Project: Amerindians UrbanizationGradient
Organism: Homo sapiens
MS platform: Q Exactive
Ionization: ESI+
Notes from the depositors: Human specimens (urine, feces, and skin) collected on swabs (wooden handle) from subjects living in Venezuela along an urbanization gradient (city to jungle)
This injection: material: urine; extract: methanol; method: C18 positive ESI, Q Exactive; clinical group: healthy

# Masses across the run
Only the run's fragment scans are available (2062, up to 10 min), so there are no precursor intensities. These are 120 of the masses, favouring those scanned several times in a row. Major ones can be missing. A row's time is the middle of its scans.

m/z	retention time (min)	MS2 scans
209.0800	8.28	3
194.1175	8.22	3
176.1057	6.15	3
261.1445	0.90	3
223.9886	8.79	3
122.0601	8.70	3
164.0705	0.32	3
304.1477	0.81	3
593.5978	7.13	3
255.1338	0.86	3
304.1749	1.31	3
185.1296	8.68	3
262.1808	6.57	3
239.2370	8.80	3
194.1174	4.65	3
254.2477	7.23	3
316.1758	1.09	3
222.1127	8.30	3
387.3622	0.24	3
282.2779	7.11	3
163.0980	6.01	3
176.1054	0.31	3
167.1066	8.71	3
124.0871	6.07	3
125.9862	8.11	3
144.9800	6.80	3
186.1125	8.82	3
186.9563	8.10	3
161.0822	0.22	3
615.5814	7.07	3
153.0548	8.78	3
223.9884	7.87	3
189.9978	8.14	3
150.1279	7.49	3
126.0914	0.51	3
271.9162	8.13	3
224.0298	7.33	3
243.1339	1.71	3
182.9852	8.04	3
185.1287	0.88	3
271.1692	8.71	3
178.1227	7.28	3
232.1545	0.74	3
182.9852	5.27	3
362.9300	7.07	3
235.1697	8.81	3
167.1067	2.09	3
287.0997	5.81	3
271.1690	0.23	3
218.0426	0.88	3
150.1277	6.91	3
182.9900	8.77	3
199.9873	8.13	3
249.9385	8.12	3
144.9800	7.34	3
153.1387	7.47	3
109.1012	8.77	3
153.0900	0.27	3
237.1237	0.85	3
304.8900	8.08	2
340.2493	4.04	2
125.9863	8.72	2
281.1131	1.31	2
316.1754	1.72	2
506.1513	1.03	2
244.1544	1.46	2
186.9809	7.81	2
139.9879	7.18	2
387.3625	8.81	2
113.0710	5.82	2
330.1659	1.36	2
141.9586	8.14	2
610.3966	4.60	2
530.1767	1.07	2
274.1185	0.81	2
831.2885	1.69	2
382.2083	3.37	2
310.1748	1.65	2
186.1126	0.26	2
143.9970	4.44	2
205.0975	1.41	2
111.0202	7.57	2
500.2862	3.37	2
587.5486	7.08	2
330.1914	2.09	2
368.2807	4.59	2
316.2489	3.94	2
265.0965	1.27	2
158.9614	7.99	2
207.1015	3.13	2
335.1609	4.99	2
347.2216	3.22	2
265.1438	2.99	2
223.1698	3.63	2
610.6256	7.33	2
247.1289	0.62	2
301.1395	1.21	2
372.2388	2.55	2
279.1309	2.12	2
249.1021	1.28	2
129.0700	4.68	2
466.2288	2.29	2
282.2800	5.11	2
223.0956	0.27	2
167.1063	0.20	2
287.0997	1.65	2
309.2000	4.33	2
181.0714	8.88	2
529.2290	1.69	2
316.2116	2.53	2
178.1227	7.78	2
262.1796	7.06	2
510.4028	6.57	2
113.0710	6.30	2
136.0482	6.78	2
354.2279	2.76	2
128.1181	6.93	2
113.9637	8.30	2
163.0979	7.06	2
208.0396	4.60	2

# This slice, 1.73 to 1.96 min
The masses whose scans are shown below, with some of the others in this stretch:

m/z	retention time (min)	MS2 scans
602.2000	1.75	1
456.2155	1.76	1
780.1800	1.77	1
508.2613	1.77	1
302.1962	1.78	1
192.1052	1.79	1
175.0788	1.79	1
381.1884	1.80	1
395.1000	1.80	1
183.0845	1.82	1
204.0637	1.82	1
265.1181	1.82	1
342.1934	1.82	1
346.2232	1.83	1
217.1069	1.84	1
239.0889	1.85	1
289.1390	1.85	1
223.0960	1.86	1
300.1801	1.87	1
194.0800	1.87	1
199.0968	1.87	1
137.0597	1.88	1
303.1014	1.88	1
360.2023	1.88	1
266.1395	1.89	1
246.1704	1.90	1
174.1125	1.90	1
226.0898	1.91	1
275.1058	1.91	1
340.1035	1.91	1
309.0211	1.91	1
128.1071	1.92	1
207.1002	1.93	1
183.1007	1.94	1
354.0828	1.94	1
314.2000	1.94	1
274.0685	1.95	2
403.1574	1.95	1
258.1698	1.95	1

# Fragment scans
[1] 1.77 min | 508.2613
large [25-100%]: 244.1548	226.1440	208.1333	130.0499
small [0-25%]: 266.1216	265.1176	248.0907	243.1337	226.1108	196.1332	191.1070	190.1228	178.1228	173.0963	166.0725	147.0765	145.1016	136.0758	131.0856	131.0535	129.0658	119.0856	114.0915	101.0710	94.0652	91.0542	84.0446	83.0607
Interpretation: Fragments with one fitting formula: 147.0765 C5H11N2O3+, 145.1016 C11H13+, 131.0856 C10H11+, 130.0499 C5H8NO3+, 129.0658 C5H9N2O2+, 94.0652 C6H8N+, 91.0542 C7H7+, 84.0446 C4H6NO+.

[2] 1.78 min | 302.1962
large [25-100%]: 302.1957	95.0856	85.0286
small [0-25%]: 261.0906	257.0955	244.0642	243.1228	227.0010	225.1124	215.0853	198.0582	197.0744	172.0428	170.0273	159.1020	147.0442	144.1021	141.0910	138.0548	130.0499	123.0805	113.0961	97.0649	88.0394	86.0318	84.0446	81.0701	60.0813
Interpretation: Fragments are those of a acylcarnitine. Mass fits CAR 8:1;O, C15H27NO5, as [M+H]+.
Annotated peaks: 60.0813 C3H10N+; 81.0701 C6H9+; 84.0446 C4H6NO+; 85.0286 C4H5O2+; 95.0856 C7H11+; 97.0649 C6H9O+; 113.0961 C7H13O+ (C8H15NO4 lost); 123.0805 C8H11O+ (C7H17NO4 lost); 130.0499 C5H8NO3+ (C10H20O2 lost); 141.0910 C8H13O2+ (C7H15NO3 lost); 144.1021 C7H14NO2+ (C8H14O3 lost); 147.0442 C9H7O2+; 159.1020 C8H15O3+ (C7H13NO2 lost); 225.1124 C12H17O4+; 243.1228 C12H19O5+ (C3H9N lost); 302.1957 C15H28NO5+ (precursor)

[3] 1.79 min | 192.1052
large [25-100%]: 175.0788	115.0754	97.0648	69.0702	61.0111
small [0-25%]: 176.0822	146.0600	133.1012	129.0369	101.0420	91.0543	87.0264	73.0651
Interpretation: Ion formula C8H18NO2S+; adduct and structure open. Estimated probability 1.00.
Annotated peaks: 61.0111 C2H5S+ (C6H13NO2 lost); 69.0702 C5H9+ (C3H9NO2S lost); 73.0651 C4H9O+ (C4H9NOS lost); 87.0264 C4H7S+ (C4H11NO2 lost); 91.0543 C7H7+; 97.0648 C6H9O+; 115.0754 C6H11O2+ (C2H7NS lost); 175.0788 C8H15O2S+ (NH3 lost)

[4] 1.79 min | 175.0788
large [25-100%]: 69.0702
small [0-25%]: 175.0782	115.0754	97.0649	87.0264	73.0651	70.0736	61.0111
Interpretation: Ion formula C8H15O2S+; adduct and structure open. Estimated probability 0.94.
Annotated peaks: 61.0111 C2H5S+ (C6H10O2 lost); 69.0702 C5H9+ (C3H6O2S lost); 73.0651 C4H9O+ (C4H6OS lost); 87.0264 C4H7S+ (C4H8O2 lost); 97.0649 C6H9O+ (C2H6OS lost); 115.0754 C6H11O2+ (C2H4S lost); 175.0782 C8H15O2S+ (precursor)

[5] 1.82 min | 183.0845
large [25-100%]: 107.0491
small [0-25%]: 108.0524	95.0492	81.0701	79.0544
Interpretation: Ion formula probably C10H15OS+. Estimated probability 0.58.
Annotated peaks: 79.0544 C6H7+ (C4H8OS lost); 107.0491 C7H7O+ (C3H8S lost)

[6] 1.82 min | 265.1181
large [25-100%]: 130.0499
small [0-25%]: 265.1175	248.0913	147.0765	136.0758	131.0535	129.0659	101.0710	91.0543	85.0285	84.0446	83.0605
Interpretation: [M+H]+, C13H16N2O4, C(CC(NC(=O)Cc1ccccc1)C(=O)O)C(N)=O, Phenylacetylglutamine [level 2]. Belongs to Carboxylic acids and derivatives.
Annotated peaks: 83.0605 C4H7N2+ (C9H10O4 lost); 84.0446 C4H6NO+ (C9H11NO3 lost); 91.0543 C7H7+ benzyl/tropylium; 101.0710 C4H9N2O+ (C9H8O3 lost); 129.0659 C5H9N2O2+ (C8H8O2 lost); 130.0499 C5H8NO3+ (piece *C(CCC(N)=O)C(=O)O); 136.0758 C8H10NO+ (piece *NC(=O)Cc1ccccc1); 147.0765 C5H11N2O3+ (piece *NC(CCC(N)=O)C(=O)O); 248.0913 C13H14NO4+ (NH3 lost); 265.1175 C13H17N2O4+ (precursor)

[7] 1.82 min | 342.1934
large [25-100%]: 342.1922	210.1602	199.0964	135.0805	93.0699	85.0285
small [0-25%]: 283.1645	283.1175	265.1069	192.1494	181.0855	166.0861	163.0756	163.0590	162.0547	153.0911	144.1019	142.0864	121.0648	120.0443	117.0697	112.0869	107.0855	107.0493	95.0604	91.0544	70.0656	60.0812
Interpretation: Ion formula probably C17H28NO6+. Estimated probability 0.77.
Annotated peaks: 60.0812 C3H10N+; 70.0656 C4H8N+; 85.0285 C4H5O2+; 91.0544 C7H7+; 93.0699 C7H9+; 107.0493 C7H7O+; 107.0855 C8H11+; 117.0697 C9H9+; 120.0443 C7H6NO+; 121.0648 C8H9O+; 135.0805 C9H11O+; 142.0864 C7H12NO2+; 144.1019 C7H14NO2+ (C10H14O4 lost); 153.0911 C9H13O2+ (C8H15NO4 lost); 162.0547 C9H8NO2+; 163.0756 C10H11O2+ (C7H17NO4 lost); 166.0861 C9H12NO2+ (C8H16O4 lost); 181.0855 C10H13O3+ (C7H15NO3 lost); 199.0964 C10H15O4+ (C7H13NO2 lost); 265.1069 C14H17O5+; 283.1175 C14H19O6+ (C3H9N lost); 342.1922 C17H28NO6+ (precursor)

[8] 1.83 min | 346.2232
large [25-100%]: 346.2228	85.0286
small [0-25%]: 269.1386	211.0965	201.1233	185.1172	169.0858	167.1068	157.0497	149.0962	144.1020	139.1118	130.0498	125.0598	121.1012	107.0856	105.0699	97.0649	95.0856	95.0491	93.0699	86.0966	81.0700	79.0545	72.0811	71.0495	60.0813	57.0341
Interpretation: Lipid: CAR 10:1;O2 (C17H31NO6, [M+H]+).
Annotated peaks: 57.0341 C3H5O+; 60.0813 C3H10N+; 71.0495 C4H7O+; 79.0545 C6H7+; 81.0700 C6H9+; 85.0286 C4H5O2+; 86.0966 C5H12N+; 93.0699 C7H9+; 97.0649 C6H9O+; 105.0699 C8H9+; 107.0856 C8H11+; 121.1012 C9H13+; 125.0598 C7H9O2+; 139.1118 C9H15O+; 144.1020 C7H14NO2+; 149.0962 C10H13O+; 167.1068 C10H15O2+ (C7H17NO4 lost); 169.0858 C9H13O3+ (C8H19NO3 lost); 346.2228 C17H32NO6+ (precursor)

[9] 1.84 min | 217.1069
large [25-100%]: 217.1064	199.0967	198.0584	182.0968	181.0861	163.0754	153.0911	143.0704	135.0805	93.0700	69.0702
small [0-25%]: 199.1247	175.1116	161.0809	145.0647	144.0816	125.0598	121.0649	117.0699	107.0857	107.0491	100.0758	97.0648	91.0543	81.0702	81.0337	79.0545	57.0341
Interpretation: Ion formula probably C10H17O5+. This scan alone may not settle the call. Estimated probability 0.86.
Annotated peaks: 57.0341 C3H5O+ (C7H12O4 lost); 69.0702 C5H9+ (C5H8O5 lost); 79.0545 C6H7+ (C4H10O5 lost); 81.0337 C5H5O+ (C5H12O4 lost); 81.0702 C6H9+ (C4H8O5 lost); 91.0543 C7H7+; 93.0700 C7H9+ (C3H8O5 lost); 97.0648 C6H9O+ (C4H8O4 lost); 107.0491 C7H7O+; 107.0857 C8H11+ (C2H6O5 lost); 117.0699 C9H9+; 121.0649 C8H9O+; 125.0598 C7H9O2+ (C3H8O3 lost); 135.0805 C9H11O+; 143.0704 C7H11O3+ (C3H6O2 lost); 145.0647 C10H9O+; 153.0911 C9H13O2+ (CH2O2 + H2O lost); 161.0809 C7H13O4+ (C3H4O lost); 163.0754 C10H11O2+ (3 H2O lost); 181.0861 C10H13O3+ (2 H2O lost); 199.0967 C10H15O4+ (H2O lost); 217.1064 C10H17O5+ (precursor)

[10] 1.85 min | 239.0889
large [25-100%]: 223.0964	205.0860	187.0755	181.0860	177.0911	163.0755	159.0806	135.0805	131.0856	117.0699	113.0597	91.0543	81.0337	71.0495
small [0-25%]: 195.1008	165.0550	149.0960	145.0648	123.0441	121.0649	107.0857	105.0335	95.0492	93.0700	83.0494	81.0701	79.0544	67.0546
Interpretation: Ion formula C10H16NaO5+; adduct and structure open. Another ion of the same compound would help confirm this. Estimated probability 0.92.
Annotated peaks: 67.0546 C5H7+ (C5H9NaO5 lost); 71.0495 C4H7O+ (C6H9NaO4 lost); 79.0544 C6H7+ (C4H9NaO5 lost); 81.0337 C5H5O+ (C5H11NaO4 lost); 81.0701 C6H9+ (C4H7NaO5 lost); 83.0494 C5H7O+ (C5H9NaO4 lost); 91.0543 C7H7+; 93.0700 C7H9+ (C3H7NaO5 lost); 95.0492 C6H7O+ (C4H9NaO4 lost); 105.0335 C7H5O+; 107.0857 C8H11+ (C2H5NaO5 lost); 113.0597 C6H9O2+ (C4H7NaO3 lost); 117.0699 C9H9+; 121.0649 C8H9O+; 123.0441 C7H7O2+; 131.0856 C10H11+; 135.0805 C9H11O+; 145.0648 C10H9O+; 163.0755 C10H11O2+; 165.0550 C9H9O3+; 181.0860 C10H13O3+

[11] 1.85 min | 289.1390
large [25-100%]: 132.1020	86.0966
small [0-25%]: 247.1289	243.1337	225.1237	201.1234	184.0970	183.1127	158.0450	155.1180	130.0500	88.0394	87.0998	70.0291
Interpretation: Likely formula C12H20N2O6 ([M+H]+, ion C12H21N2O6+). Estimated probability 1.00.
Annotated peaks: 70.0291 C3H4NO+; 86.0966 C5H12N+; 88.0394 C3H6NO2+; 130.0500 C5H8NO3+ (C7H13NO3 lost); 132.1020 C6H14NO2+ (C6H7NO4 lost); 155.1180 C8H15N2O+ (C4H6O5 lost); 158.0450 C6H8NO4+ (C6H13NO2 lost); 201.1234 C9H17N2O3+ (C3H4O3 lost); 225.1237 C11H17N2O3+ (CH2O2 + H2O lost); 247.1289 C10H19N2O5+ (C2H2O lost)

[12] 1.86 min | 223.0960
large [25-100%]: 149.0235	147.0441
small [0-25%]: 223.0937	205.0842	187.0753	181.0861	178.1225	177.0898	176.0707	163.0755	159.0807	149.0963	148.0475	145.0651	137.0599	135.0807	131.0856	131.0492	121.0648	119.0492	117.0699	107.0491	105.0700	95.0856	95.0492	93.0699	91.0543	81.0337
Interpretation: Ion formula C12H15O4+; adduct and structure open. May be an in-source fragment. Estimated probability 0.99.
Annotated peaks: 91.0543 C7H7+ (C5H8O4 lost); 95.0856 C7H11+ (C5H4O4 lost); 117.0699 C9H9+ (C3H6O4 lost); 119.0492 C8H7O+ (C4H8O3 lost); 121.0648 C8H9O+ (C4H6O3 lost); 131.0492 C9H7O+ (C3H8O3 lost); 131.0856 C10H11+ (C2H4O4 lost); 135.0807 C9H11O+ (C3H4O3 lost); 137.0599 C8H9O2+ (C4H6O2 lost); 145.0651 C10H9O+ (C2H6O3 lost); 147.0441 C9H7O2+ (C3H8O2 lost); 149.0235 C8H5O3+ (C4H10O lost); 159.0807 C11H11O+ (CH2O2 + H2O lost); 163.0755 C10H11O2+ (C2H4O2 lost); 187.0753 C12H11O2+ (2 H2O lost)

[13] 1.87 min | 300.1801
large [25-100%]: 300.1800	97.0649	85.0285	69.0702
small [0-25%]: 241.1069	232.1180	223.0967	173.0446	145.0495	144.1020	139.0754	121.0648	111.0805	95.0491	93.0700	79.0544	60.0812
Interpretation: Level 3: CAR 8:2;O | C15H25NO5 | [M+H]+.
Annotated peaks: 60.0812 C3H10N+; 69.0702 C5H9+; 79.0544 C6H7+; 85.0285 C4H5O2+; 93.0700 C7H9+; 97.0649 C6H9O+; 121.0648 C8H9O+ (C7H17NO4 lost); 139.0754 C8H11O2+ (C7H15NO3 lost); 144.1020 C7H14NO2+ (C8H12O3 lost); 173.0446 C7H9O5+ (C8H17N lost); 223.0967 C12H15O4+; 232.1180 C10H18NO5+ (C5H8 lost); 241.1069 C12H17O5+ (C3H9N lost); 300.1800 C15H26NO5+ (precursor)

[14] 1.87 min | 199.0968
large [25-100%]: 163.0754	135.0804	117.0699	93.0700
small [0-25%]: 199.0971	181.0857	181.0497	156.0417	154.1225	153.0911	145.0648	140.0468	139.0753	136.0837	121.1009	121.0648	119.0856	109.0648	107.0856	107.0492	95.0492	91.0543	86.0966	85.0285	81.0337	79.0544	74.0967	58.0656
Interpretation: Ion formula C10H15O4+; adduct and structure open. Estimated probability 1.00.
Annotated peaks: 79.0544 C6H7+ (C4H8O4 lost); 81.0337 C5H5O+ (C5H10O3 lost); 85.0285 C4H5O2+ (C6H10O2 lost); 91.0543 C7H7+ (C3H8O4 lost); 93.0700 C7H9+ (C3H6O4 lost); 95.0492 C6H7O+ (C4H8O3 lost); 107.0492 C7H7O+ (C3H8O3 lost); 107.0856 C8H11+ (C2H4O4 lost); 117.0699 C9H9+; 119.0856 C9H11+ (CH4O4 lost); 121.0648 C8H9O+ (C2H6O3 lost); 121.1009 C9H13+ (CH2O4 lost); 135.0804 C9H11O+ (CH2O2 + H2O lost); 139.0753 C8H11O2+ (C2H4O2 lost); 145.0648 C10H9O+ (3 H2O lost); 153.0911 C9H13O2+ (CH2O2 lost); 163.0754 C10H11O2+ (2 H2O lost); 181.0857 C10H13O3+ (H2O lost); 199.0971 C10H15O4+ (precursor)

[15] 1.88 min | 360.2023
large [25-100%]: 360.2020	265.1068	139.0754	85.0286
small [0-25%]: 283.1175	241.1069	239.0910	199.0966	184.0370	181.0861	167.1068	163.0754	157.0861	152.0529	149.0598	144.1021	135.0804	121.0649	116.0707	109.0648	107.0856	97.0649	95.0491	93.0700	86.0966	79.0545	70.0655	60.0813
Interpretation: Likely formula C17H29NO7 ([M+H]+, ion C17H30NO7+). Estimated probability 0.92. Class: Fatty Acyls.
Annotated peaks: 60.0813 C3H10N+; 70.0655 C4H8N+; 79.0545 C6H7+; 85.0286 C4H5O2+; 86.0966 C5H12N+; 93.0700 C7H9+; 95.0491 C6H7O+; 97.0649 C6H9O+; 107.0856 C8H11+; 109.0648 C7H9O+; 116.0707 C5H10NO2+; 121.0649 C8H9O+; 135.0804 C9H11O+; 139.0754 C8H11O2+; 144.1021 C7H14NO2+; 149.0598 C9H9O2+; 157.0861 C8H13O3+; 163.0754 C10H11O2+; 167.1068 C10H15O2+ (C7H15NO5 lost); 181.0861 C10H13O3+ (C7H17NO4 lost); 184.0370 C8H8O5+•; 199.0966 C10H15O4+ (C7H15NO3 lost); 241.1069 C12H17O5+ (C5H13NO2 lost); 265.1068 C14H17O5+; 283.1175 C14H19O6+; 360.2020 C17H30NO7+ (precursor)

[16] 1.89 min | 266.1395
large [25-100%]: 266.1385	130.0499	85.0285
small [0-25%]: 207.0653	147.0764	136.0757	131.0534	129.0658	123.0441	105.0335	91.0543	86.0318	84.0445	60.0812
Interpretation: Formula C14H20NO4, ion [M]+. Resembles Benzoyl-carnitine (C[N+](C)(C)CC(CC(=O)O)OC(=O)c1ccccc1) but not peak for peak; possibly an isomer. (Benzenoids > Benzene and substituted derivatives).
Annotated peaks: 60.0812 C3H10N+; 85.0285 C4H5O2+ (C10H15NO2 lost); 105.0335 C7H5O+ (C7H15NO3 lost); 123.0441 C7H7O2+ (C7H13NO2 lost); 207.0653 C11H11O4+ (C3H9N lost); 266.1385 C14H20NO4+ (precursor)

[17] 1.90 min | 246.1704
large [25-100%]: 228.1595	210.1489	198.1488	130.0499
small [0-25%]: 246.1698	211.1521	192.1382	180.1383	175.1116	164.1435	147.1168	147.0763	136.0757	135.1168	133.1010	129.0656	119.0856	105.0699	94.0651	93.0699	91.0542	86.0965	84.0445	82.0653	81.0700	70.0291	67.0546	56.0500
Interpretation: Ion formula C12H24NO4+; adduct and structure open. Estimated probability 0.99.
Annotated peaks: 56.0500 C3H6N+ (C9H18O4 lost); 67.0546 C5H7+ (C7H17NO4 lost); 70.0291 C3H4NO+ (C9H20O3 lost); 81.0700 C6H9+ (C6H15NO4 lost); 82.0653 C5H8N+ (C7H16O4 lost); 84.0445 C4H6NO+ (C8H18O3 lost); 86.0965 C5H12N+ (C7H12O4 lost); 91.0542 C7H7+; 93.0699 C7H9+; 94.0651 C6H8N+; 105.0699 C8H9+; 119.0856 C9H11+; 130.0499 C5H8NO3+ (C7H16O lost); 133.1010 C10H13+; 135.1168 C10H15+; 147.1168 C11H15+; 164.1435 C11H18N+; 175.1116 C12H15O+; 180.1383 C11H18NO+; 192.1382 C12H18NO+ (3 H2O lost); 198.1488 C11H20NO2+ (CH4O2 lost); 210.1489 C12H20NO2+ (2 H2O lost); 228.1595 C12H22NO3+ (H2O lost); 246.1698 C12H24NO4+ (precursor)

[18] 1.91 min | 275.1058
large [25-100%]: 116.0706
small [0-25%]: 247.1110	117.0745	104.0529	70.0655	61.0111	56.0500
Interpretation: Likely formula C11H18N2O4S ([M+H]+, ion C11H19N2O4S+). Estimated probability 1.00.
Annotated peaks: 56.0500 C3H6N+; 70.0655 C4H8N+; 104.0529 C4H10NS+ (C7H9NO4 lost); 116.0706 C5H10NO2+ (C6H9NO2S lost)
Structure candidates for C11H18N2O4S [M+H]+, most likely first: CSCCC(NC=O)C(=O)N1CCCC1C(=O)O (in silico) (0.23); something else (0.77)

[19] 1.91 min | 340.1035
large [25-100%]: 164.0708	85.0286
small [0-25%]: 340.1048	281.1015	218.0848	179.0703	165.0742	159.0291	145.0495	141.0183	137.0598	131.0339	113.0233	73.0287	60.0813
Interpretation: Likely formula C15H17NO8 ([M+H]+, ion C15H18NO8+). Estimated probability 0.95. Class: Organooxygen compounds.
Annotated peaks: 60.0813 C3H10N+; 85.0286 C4H5O2+; 113.0233 C5H5O3+; 131.0339 C5H7O4+; 137.0598 C8H9O2+; 141.0183 C6H5O4+ (C9H13NO4 lost); 164.0708 C9H10NO2+ (C6H8O6 lost); 179.0703 C10H11O3+ (C5H7NO5 lost); 340.1048 C15H18NO8+ (precursor)
Structure candidates for C15H17NO8 [M+H]+, most likely first: O=C1CCc2cc(OC3OC(C(=O)O)C(O)C(O)C3O)ccc2N1 (0.27); C=CC(=O)Nc1ccc(OC2OC(C(=O)O)C(O)C(O)C2O)cc1 (0.04); 5-Hydroxy-6-methoxyindole glucuronide, COc1cc2[nH]ccc2cc1OC1OC(C(=O)O)C(O)C(O)C1O (0.04); something else (0.65)

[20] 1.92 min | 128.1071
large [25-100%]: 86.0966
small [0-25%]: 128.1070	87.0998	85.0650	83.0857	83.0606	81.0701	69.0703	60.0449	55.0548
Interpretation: Ion formula C7H14NO+; adduct and structure open. Estimated probability 0.99.
Annotated peaks: 69.0703 C5H9+ (C2H5NO lost); 81.0701 C6H9+ (CH5NO lost); 85.0650 C5H9O+ (C2H5N lost); 86.0966 C5H12N+ (C2H2O lost); 128.1070 C7H14NO+ (precursor)
Structure candidates for C7H13NO [M+H]+, most likely first: N-pent-4-enylacetamide, C=CCCCNC(C)=O (0.16); N-[(E)-pent-2-en-2-yl]acetamide, CCC=C(C)NC(C)=O (0.03); something else (0.81)

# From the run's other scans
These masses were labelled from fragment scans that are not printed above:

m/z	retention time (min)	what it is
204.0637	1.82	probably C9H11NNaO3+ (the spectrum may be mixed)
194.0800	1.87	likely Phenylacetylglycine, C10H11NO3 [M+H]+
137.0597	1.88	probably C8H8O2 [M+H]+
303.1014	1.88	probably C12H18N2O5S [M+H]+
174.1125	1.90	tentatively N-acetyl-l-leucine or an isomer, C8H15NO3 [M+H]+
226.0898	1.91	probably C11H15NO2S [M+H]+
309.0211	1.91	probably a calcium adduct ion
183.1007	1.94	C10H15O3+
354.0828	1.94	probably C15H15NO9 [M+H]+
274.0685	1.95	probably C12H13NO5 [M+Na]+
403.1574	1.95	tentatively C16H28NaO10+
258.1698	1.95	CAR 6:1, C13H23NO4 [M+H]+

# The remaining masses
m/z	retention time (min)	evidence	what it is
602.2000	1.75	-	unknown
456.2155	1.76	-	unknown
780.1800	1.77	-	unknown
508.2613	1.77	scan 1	unknown
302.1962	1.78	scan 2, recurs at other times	CAR 8:1;O, C15H27NO5 [M+H]+ (perhaps background, or a peak's tail)
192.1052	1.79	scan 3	C8H18NO2S+
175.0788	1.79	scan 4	C8H15O2S+
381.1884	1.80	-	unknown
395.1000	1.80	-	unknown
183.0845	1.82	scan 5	tentatively C10H15OS+
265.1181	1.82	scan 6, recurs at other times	putatively Phenylacetylglutamine, C13H16N2O4 [M+H]+ (perhaps background, or a peak's tail)
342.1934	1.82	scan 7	tentatively C17H28NO6+
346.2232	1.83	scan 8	CAR 10:1;O2, C17H31NO6 [M+H]+
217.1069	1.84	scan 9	tentatively C10H17O5+
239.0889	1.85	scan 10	probably C10H16NaO5+
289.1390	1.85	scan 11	probably C12H20N2O6 [M+H]+
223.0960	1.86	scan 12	C12H15O4+
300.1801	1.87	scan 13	CAR 8:2;O, C15H25NO5 [M+H]+
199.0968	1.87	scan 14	C10H15O4+
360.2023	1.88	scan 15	probably C17H29NO7 [M+H]+
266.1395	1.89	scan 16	tentatively Benzoyl-carnitine or an isomer, C14H20NO4 [M]+
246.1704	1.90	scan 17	C12H24NO4+
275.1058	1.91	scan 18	probably C11H18N2O4S [M+H]+
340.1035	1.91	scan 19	probably C15H17NO8 [M+H]+
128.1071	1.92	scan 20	C7H14NO+
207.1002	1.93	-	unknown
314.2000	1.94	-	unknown